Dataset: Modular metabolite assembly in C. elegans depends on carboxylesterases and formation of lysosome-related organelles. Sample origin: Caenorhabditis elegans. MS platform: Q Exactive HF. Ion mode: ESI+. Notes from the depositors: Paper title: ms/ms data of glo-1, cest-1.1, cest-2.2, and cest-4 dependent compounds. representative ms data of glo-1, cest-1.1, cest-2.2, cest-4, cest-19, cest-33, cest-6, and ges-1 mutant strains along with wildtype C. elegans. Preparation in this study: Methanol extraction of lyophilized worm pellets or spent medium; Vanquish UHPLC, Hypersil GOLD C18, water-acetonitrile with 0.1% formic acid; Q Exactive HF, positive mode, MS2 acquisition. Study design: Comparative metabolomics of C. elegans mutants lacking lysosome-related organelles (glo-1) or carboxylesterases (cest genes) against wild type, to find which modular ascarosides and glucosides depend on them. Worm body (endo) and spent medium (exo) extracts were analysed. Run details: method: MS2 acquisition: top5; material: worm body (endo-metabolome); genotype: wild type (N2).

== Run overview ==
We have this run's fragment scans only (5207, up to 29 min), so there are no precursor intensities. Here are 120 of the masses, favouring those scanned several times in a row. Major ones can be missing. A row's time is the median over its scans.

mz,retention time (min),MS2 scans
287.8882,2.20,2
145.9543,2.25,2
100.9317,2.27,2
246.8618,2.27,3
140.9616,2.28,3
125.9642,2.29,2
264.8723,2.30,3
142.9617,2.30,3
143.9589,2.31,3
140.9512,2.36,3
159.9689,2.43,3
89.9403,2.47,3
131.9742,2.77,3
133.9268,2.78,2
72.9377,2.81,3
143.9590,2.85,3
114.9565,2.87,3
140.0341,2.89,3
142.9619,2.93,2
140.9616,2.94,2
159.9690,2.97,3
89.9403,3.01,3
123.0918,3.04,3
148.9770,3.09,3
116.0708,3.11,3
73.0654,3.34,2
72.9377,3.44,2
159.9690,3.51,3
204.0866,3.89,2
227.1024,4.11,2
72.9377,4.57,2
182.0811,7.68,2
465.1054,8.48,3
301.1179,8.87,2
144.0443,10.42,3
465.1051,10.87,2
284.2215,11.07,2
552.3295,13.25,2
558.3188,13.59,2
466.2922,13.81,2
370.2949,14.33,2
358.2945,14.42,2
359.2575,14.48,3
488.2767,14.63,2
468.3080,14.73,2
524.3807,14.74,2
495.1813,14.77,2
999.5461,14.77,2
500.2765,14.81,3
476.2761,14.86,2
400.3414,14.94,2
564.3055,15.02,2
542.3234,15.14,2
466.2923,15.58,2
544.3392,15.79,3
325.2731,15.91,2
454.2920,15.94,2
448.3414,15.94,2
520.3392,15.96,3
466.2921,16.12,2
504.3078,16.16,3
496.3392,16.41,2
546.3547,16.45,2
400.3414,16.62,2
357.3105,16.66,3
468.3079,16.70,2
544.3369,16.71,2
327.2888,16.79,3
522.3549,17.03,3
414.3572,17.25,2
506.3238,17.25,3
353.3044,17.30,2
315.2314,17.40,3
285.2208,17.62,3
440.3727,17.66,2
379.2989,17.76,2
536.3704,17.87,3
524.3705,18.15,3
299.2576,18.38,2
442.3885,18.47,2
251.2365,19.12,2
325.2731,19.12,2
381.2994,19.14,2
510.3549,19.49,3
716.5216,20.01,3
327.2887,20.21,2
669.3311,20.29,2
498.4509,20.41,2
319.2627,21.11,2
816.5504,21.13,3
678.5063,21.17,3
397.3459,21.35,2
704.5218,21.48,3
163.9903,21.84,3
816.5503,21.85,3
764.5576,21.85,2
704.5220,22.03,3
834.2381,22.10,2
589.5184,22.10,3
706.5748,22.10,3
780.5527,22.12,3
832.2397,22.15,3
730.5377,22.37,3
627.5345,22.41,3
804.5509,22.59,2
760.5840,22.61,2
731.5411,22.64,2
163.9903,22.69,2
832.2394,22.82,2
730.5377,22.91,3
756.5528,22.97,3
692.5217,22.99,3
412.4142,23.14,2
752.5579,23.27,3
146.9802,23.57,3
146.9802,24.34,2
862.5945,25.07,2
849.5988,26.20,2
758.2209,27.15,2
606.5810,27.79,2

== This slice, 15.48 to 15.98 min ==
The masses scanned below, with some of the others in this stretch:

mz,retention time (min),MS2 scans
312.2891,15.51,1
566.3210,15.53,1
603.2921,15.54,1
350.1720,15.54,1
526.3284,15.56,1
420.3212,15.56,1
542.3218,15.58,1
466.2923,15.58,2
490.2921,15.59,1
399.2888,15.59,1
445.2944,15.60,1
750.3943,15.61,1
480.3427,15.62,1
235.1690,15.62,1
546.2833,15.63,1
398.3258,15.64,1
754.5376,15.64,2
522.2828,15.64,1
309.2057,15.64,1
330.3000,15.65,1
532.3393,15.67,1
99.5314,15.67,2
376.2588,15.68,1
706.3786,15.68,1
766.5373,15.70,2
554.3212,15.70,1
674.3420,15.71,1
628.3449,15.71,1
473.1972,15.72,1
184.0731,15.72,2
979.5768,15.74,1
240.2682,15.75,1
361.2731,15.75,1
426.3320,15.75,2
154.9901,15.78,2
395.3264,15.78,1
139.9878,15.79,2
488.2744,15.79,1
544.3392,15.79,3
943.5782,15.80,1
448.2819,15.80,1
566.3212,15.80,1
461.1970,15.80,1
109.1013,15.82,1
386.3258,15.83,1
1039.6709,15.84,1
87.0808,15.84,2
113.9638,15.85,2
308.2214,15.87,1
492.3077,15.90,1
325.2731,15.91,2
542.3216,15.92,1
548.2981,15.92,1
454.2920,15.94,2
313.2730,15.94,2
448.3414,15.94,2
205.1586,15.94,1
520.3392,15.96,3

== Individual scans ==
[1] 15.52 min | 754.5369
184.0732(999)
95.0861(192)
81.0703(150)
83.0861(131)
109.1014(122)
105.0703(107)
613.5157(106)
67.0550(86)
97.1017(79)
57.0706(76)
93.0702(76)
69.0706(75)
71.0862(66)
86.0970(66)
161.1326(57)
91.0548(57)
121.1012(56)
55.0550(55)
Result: Ion formula C42H77NO8P+; adduct and structure open. Likely class: Glycerophospholipids.
Peaks: 55.0550 = C4H7+ | 57.0706 = C4H9+ | 67.0550 = C5H7+ | 69.0706 = C5H9+ | 71.0862 = C5H11+ | 81.0703 = C6H9+ | 83.0861 = C6H11+ | 86.0970 = C5H12N+ | 91.0548 = C7H7+ | 93.0702 = C7H9+ | 95.0861 = C7H11+ | 97.1017 = C7H13+ | 105.0703 = C8H9+ | 109.1014 = C8H13+ | 121.1012 = C9H13+ | 161.1326 = C12H17+ | 184.0732 = C5H15NO4P+

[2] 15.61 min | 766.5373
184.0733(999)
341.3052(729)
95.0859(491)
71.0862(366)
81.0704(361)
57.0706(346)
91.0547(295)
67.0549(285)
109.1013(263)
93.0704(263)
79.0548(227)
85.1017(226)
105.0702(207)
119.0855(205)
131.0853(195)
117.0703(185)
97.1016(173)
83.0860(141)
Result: Ion formula C43H77NO8P+; adduct and structure open. Likely class: Glycerophospholipids.
Peaks: 57.0706 = C4H9+ | 67.0549 = C5H7+ | 71.0862 = C5H11+ | 79.0548 = C6H7+ | 81.0704 = C6H9+ | 83.0860 = C6H11+ | 85.1017 = C6H13+ | 91.0547 = C7H7+ | 93.0704 = C7H9+ | 95.0859 = C7H11+ | 97.1016 = C7H13+ | 105.0702 = C8H9+ | 109.1013 = C8H13+ | 117.0703 = C9H9+ | 119.0855 = C9H11+ | 131.0853 = C10H11+ | 184.0733 = C5H15NO4P+ | 341.3052 = C21H41O3+

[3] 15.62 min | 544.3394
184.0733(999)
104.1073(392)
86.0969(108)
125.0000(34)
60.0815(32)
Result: lysophosphatidylcholine; LPC 20:4; C28H50NO7P; [M+H]+.
Peaks: 86.0969 = C5H12N+ | 104.1073 = C5H14NO+ | 184.0733 = C5H15NO4P+

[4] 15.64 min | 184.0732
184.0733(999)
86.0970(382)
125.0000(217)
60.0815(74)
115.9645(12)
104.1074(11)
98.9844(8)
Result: Ion formula C5H15NO4P+; adduct and structure open. Possibly formed in the source.
Peaks: 60.0815 = C3H10N+ | 86.0970 = C5H12N+ | 125.0000 = C2H6O4P+ | 184.0733 = precursor

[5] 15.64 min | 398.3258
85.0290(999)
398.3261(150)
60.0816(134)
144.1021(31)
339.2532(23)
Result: Fragments are those of a acylcarnitine. Mass fits CAR 16:1, C23H43NO4, as [M+H]+.
Peaks: 60.0816 = C3H10N+ | 85.0290 = C4H5O2+ | 398.3261 = precursor

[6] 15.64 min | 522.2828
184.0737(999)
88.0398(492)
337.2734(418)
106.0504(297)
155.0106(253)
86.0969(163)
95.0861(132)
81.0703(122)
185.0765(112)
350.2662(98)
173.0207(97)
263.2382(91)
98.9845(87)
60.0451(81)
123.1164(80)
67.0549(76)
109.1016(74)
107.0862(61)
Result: Probably LPS 18:2, C24H44NO9P, as [M+H]+.
Peaks: 60.0451 = C2H6NO+ | 67.0549 = C5H7+ | 81.0703 = C6H9+ | 86.0969 = C5H12N+ | 88.0398 = C3H6NO2+ | 95.0861 = C7H11+ | 98.9845 = H4O4P+ | 106.0504 = C3H8NO3+ | 107.0862 = C8H11+ | 109.1016 = C8H13+ | 123.1164 = C9H15+ | 155.0106 = C3H8O5P+ | 173.0207 = C3H10O6P+ | 184.0737 = C5H15NO4P+ | 263.2382 = C18H31O+

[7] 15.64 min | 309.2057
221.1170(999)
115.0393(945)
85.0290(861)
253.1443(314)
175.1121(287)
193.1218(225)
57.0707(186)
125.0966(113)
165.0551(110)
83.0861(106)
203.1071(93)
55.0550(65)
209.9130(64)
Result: Likely formula C18H28O4 ([M+H]+, ion C18H29O4+).
Peaks: 55.0550 = C4H7+ | 57.0707 = C4H9+ | 83.0861 = C6H11+ | 85.0290 = C4H5O2+ | 115.0393 = C5H7O3+ | 125.0966 = C8H13O+ | 165.0551 = C9H9O3+ | 175.1121 = C12H15O+ | 221.1170 = C13H17O3+ | 253.1443 = C14H21O4+

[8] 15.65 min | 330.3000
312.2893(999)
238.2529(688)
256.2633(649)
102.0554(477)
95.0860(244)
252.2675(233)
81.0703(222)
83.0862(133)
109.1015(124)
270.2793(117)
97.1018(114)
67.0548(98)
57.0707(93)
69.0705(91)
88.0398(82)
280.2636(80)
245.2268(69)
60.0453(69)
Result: Likely formula C19H39NO3 ([M+H]+, ion C19H40NO3+).
Peaks: 57.0707 = C4H9+ | 60.0453 = C2H6NO+ | 67.0548 = C5H7+ | 69.0705 = C5H9+ | 81.0703 = C6H9+ | 83.0862 = C6H11+ | 88.0398 = C3H6NO2+ | 95.0860 = C7H11+ | 97.1018 = C7H13+ | 102.0554 = C4H8NO2+ | 109.1015 = C8H13+ | 238.2529 = C16H32N+ | 245.2268 = C18H29+ | 270.2793 = C17H36NO+ | 280.2636 = C18H34NO+

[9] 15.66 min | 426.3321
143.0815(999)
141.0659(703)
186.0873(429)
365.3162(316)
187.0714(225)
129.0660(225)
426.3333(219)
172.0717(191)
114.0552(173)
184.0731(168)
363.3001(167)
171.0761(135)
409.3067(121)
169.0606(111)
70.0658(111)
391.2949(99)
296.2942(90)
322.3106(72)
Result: Best formula C23H43N3O4 as [M+H]+; not identified further.
Peaks: 70.0658 = C4H8N+ | 114.0552 = C5H8NO2+ | 129.0660 = C5H9N2O2+ | 141.0659 = C6H9N2O2+ | 143.0815 = C6H11N2O2+ | 169.0606 = C7H9N2O3+ | 171.0761 = C7H11N2O3+ | 172.0717 = C6H10N3O3+ | 186.0873 = C7H12N3O3+ | 187.0714 = C7H11N2O4+ | 322.3106 = C21H40NO+ | 409.3067 = C23H41N2O4+ | 426.3333 = precursor

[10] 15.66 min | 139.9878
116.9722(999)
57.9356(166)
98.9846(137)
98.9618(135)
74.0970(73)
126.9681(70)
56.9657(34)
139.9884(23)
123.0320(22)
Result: Likely inorganic or metal-containing ion.

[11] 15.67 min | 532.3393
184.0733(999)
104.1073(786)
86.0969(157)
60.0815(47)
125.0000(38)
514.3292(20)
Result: Lipid: LPC 19:3 (C27H50NO7P, [M+H]+).
Peaks: 60.0815 = C3H10N+ | 86.0969 = C5H12N+ | 104.1073 = C5H14NO+ | 184.0733 = C5H15NO4P+

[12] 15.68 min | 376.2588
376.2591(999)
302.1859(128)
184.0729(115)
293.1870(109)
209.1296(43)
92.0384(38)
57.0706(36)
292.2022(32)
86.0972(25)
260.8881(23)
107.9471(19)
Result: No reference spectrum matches. Formula: undetermined. By mass alone: 86.0972 C5H12N+, 57.0706 C4H9+.

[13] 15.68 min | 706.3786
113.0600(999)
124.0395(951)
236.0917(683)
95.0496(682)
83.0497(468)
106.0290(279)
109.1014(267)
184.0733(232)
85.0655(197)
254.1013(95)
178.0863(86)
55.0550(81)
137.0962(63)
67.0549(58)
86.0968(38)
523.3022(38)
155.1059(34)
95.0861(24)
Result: Tentative composition C37H56NO12+.
Peaks: 55.0550 = C4H7+ | 67.0549 = C5H7+ | 83.0497 = C5H7O+ | 85.0655 = C5H9O+ | 95.0496 = C6H7O+ | 106.0290 = C6H4NO+ | 109.1014 = C8H13+ | 113.0600 = C6H9O2+ | 124.0395 = C6H6NO2+ | 137.0962 = C9H13O+ | 178.0863 = C10H12NO2+ | 236.0917 = C12H14NO4+

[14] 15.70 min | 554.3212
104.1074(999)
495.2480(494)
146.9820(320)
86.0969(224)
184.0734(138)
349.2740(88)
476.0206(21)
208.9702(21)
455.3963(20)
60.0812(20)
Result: Elutes with scan 11, and the two masses fit one molecule, C27H50NO7P, as [M+H]+ there and [M+Na]+ here. So this ion is probably C27H50NNaO7P+.
Peaks: 86.0969 = C5H12N+ | 104.1074 = C5H14NO+ | 146.9820 = C2H5NaO4P+ | 349.2740 = C22H37O3+

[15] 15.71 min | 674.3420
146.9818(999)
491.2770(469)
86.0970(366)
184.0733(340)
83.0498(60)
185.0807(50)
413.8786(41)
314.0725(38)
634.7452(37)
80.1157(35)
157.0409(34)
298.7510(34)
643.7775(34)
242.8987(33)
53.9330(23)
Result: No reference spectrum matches. Formula: undetermined. By mass alone: 86.0970 C5H12N+, 83.0498 C5H7O+.

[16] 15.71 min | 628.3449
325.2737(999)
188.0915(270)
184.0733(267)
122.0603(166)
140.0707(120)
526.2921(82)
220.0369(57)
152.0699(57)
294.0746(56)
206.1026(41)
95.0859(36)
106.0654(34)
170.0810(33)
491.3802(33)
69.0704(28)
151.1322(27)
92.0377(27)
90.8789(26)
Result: Likely formula C28H54NO12P ([M+H]+, ion C28H55NO12P+). Likely class: Glycerophospholipids.
Peaks: 122.0603 = C7H8NO+ | 140.0707 = C7H10NO2+ | 184.0733 = C5H15NO4P+ | 188.0915 = C8H14NO4+ | 206.1026 = C8H16NO5+ | 220.0369 = C7H11NO5P+ | 294.0746 = C10H17NO7P+ | 325.2737 = C20H37O3+

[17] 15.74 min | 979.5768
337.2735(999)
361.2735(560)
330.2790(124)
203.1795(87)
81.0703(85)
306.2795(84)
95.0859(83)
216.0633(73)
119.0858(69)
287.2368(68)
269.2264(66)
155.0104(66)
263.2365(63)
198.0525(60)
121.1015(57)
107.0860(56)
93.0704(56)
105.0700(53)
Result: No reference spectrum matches. Formula: undetermined. By mass alone: 121.1015 C9H13+, 119.0858 C9H11+, 107.0860 C8H11+, 105.0700 C8H9+, 95.0859 C7H11+, 93.0704 C7H9+, 81.0703 C6H9+.

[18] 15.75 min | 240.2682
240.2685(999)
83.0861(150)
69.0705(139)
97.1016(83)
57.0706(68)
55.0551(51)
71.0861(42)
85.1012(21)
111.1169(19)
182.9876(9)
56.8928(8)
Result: Ion formula C16H34N+; adduct and structure open.
Peaks: 55.0551 = C4H7+ | 57.0706 = C4H9+ | 69.0705 = C5H9+ | 71.0861 = C5H11+ | 83.0861 = C6H11+ | 85.1012 = C6H13+ | 97.1016 = C7H13+ | 111.1169 = C8H15+ | 240.2685 = precursor

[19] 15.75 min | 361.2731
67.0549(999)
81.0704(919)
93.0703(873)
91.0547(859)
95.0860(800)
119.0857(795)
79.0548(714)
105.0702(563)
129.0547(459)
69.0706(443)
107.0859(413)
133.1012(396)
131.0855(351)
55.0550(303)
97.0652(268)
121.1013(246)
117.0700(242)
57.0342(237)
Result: Ion formula C23H37O3+; adduct and structure open.
Peaks: 55.0550 = C4H7+ | 57.0342 = C3H5O+ | 67.0549 = C5H7+ | 69.0706 = C5H9+ | 79.0548 = C6H7+ | 81.0704 = C6H9+ | 91.0547 = C7H7+ | 93.0703 = C7H9+ | 95.0860 = C7H11+ | 97.0652 = C6H9O+ | 105.0702 = C8H9+ | 107.0859 = C8H11+ | 117.0700 = C9H9+ | 119.0857 = C9H11+ | 121.1013 = C9H13+ | 129.0547 = C6H9O3+ | 131.0855 = C10H11+ | 133.1012 = C10H13+

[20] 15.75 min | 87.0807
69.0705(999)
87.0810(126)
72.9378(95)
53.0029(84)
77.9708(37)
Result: Ion formula C5H11O+; adduct and structure open.
Peaks: 69.0705 = C5H9+ | 87.0810 = precursor
Ranked candidates for C5H10O [M+H]+: 0.18 Cyclopentanol, OC1CCCC1 | 0.05 2-methyl-3-buten-2-ol, C=CC(C)(C)O | 0.05 2-Methyltetrahydrofuran, CC1CCCO1 | 0.03 3-Methyl-3-buten-2-ol, (R)-, C=C(C)C(C)O | 0.69 none of these

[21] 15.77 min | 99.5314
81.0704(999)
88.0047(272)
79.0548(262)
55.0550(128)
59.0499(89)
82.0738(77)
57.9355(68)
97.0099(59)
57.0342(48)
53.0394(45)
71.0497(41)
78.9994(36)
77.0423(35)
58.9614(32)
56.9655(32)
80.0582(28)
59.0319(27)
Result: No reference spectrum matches. Formula: undetermined.

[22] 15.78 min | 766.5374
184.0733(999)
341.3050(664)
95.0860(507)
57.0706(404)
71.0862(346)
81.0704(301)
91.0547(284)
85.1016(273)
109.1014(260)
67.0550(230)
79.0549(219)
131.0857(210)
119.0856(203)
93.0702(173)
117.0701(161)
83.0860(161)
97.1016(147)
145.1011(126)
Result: Ion formula C43H77NO8P+; adduct and structure open. Likely class: Glycerophospholipids.
Peaks: 57.0706 = C4H9+ | 67.0550 = C5H7+ | 71.0862 = C5H11+ | 79.0549 = C6H7+ | 81.0704 = C6H9+ | 83.0860 = C6H11+ | 85.1016 = C6H13+ | 91.0547 = C7H7+ | 93.0702 = C7H9+ | 95.0860 = C7H11+ | 97.1016 = C7H13+ | 109.1014 = C8H13+ | 117.0701 = C9H9+ | 119.0856 = C9H11+ | 131.0857 = C10H11+ | 145.1011 = C11H13+ | 184.0733 = C5H15NO4P+ | 341.3050 = C21H41O3+

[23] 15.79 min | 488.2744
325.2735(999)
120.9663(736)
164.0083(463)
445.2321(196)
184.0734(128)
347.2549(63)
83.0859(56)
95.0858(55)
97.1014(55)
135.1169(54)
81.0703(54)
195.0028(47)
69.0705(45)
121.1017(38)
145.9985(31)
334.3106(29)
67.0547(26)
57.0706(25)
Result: Ion formula C22H44NNaO7P+; adduct and structure open. Likely class: Glycerophospholipids.
Peaks: 69.0705 = C5H9+ | 81.0703 = C6H9+ | 83.0859 = C6H11+ | 95.0858 = C7H11+ | 97.1014 = C7H13+ | 135.1169 = C10H15+ | 164.0083 = C2H8NNaO4P+ | 195.0028 = C3H9NaO6P+ | 325.2735 = C18H38NaO3+

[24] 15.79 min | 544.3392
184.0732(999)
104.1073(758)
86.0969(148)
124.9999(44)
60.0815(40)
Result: lysophosphatidylcholine; LPC 20:4; C28H50NO7P; [M+H]+.
Peaks: 86.0969 = C5H12N+ | 104.1073 = C5H14NO+ | 124.9999 = C2H6O4P+ | 184.0732 = C5H15NO4P+

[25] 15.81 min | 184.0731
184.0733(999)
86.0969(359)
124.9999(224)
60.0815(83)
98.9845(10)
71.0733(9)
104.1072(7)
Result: Ion formula C5H15NO4P+; adduct and structure open. Possibly formed in the source.
Peaks: 60.0815 = C3H10N+ | 86.0969 = C5H12N+ | 124.9999 = C2H6O4P+ | 184.0733 = precursor

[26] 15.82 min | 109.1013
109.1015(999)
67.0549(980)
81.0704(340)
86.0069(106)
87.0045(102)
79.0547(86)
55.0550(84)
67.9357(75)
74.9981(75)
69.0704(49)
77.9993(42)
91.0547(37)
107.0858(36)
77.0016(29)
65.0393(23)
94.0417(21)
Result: Ion formula C8H13+; adduct and structure open. Possibly formed in the source.
Peaks: 55.0550 = C4H7+ | 67.0549 = C5H7+ | 69.0704 = C5H9+ | 79.0547 = C6H7+ | 81.0704 = C6H9+ | 109.1015 = precursor

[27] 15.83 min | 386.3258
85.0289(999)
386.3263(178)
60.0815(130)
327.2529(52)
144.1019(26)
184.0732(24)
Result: Fragments are those of a acylcarnitine. Mass fits CAR 15:0, C22H43NO4, as [M+H]+.
Peaks: 60.0815 = C3H10N+ | 85.0289 = C4H5O2+ | 386.3263 = precursor

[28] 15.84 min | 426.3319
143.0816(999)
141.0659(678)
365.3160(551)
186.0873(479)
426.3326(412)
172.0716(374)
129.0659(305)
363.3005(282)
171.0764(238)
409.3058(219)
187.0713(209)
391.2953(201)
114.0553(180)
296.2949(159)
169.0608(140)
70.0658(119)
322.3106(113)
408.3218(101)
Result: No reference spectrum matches. Formula: undetermined. By mass alone: 171.0764 C7H11N2O3+, 169.0608 C7H9N2O3+, 143.0816 C6H11N2O2+, 141.0659 C6H9N2O2+, 129.0659 C5H9N2O2+, 114.0553 C5H8NO2+, 70.0658 C4H8N+.

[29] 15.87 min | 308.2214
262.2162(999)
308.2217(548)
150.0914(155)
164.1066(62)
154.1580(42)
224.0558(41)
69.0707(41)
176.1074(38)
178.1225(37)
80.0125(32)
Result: Likely formula C18H29NO3 ([M+H]+, ion C18H30NO3+).

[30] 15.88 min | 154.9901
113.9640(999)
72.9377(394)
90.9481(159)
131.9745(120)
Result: Likely inorganic or metal-containing ion.

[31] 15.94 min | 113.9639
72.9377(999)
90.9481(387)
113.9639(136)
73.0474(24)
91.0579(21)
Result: Likely inorganic or metal-containing ion.

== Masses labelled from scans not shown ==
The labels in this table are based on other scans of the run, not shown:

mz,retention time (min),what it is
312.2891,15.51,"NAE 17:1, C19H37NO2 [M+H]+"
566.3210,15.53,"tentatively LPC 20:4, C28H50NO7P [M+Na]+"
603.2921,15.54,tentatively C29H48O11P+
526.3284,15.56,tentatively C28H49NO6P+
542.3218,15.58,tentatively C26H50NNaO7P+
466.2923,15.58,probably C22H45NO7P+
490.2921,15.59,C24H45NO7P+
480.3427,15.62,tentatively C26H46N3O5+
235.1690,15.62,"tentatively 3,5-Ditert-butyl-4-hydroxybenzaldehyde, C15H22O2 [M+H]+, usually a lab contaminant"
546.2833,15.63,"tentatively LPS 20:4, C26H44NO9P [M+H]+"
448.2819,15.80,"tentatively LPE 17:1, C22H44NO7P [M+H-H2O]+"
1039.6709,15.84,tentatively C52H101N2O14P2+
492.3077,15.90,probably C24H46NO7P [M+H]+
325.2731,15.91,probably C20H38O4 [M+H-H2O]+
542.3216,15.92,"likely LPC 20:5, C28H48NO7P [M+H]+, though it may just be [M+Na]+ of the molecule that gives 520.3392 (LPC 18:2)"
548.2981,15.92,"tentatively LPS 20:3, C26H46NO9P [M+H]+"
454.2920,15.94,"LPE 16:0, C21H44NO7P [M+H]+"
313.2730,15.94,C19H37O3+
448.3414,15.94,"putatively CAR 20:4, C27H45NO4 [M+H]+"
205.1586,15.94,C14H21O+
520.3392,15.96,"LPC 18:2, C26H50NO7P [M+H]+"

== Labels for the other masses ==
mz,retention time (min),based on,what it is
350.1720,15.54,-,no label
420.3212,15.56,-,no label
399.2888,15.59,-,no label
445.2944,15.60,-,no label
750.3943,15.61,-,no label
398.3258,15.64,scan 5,"CAR 16:1, C23H43NO4 [M+H]+"
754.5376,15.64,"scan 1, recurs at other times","C42H77NO8P+ (perhaps background, or a peak's tail)"
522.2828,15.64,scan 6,"likely LPS 18:2, C24H44NO9P [M+H]+"
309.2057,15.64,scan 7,probably C18H28O4 [M+H]+
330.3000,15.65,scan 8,probably C19H39NO3 [M+H]+
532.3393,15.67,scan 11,"LPC 19:3, C27H50NO7P [M+H]+"
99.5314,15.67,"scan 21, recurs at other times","no label (perhaps background, or a peak's tail)"
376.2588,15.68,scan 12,no label
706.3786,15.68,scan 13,tentatively C37H56NO12+
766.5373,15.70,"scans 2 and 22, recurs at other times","C43H77NO8P+ (perhaps background, or a peak's tail)"
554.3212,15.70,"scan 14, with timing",probably [M+Na]+ of the molecule that gives 532.3393 (LPC 19:3)
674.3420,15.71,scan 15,no label
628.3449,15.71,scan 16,probably C28H54NO12P [M+H]+
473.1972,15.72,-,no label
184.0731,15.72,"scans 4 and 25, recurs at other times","C5H15NO4P+ (perhaps background, or a peak's tail)"
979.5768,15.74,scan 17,no label
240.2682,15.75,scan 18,C16H34N+
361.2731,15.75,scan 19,C23H37O3+
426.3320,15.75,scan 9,probably C23H43N3O4 [M+H]+
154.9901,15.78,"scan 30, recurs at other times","probably an inorganic or metal-containing ion (perhaps background, or a peak's tail)"
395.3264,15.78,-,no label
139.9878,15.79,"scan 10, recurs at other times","probably an inorganic or metal-containing ion (perhaps background, or a peak's tail)"
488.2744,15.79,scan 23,C22H44NNaO7P+
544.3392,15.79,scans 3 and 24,"LPC 20:4, C28H50NO7P [M+H]+"
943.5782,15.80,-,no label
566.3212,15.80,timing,probably [M+Na]+ of the molecule that gives 544.3392 (LPC 20:4)
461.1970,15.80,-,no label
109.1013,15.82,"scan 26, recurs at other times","C8H13+ (perhaps background, or a peak's tail)"
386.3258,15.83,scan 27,"CAR 15:0, C22H43NO4 [M+H]+"
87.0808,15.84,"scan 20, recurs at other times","C5H11O+ (perhaps background, or a peak's tail)"
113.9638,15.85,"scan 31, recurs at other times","probably an inorganic or metal-containing ion (perhaps background, or a peak's tail)"
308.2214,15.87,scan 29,probably C18H29NO3 [M+H]+

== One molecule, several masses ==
- At 15.67 min, 2 masses probably come from one molecule, LPC 19:3 (C27H50NO7P): 532.3393 [M+H]+ and 554.3212 [M+Na]+.
- At 15.79 min, 2 masses probably come from one molecule, LPC 20:4 (C28H50NO7P): 544.3392 [M+H]+ and 566.3212 [M+Na]+.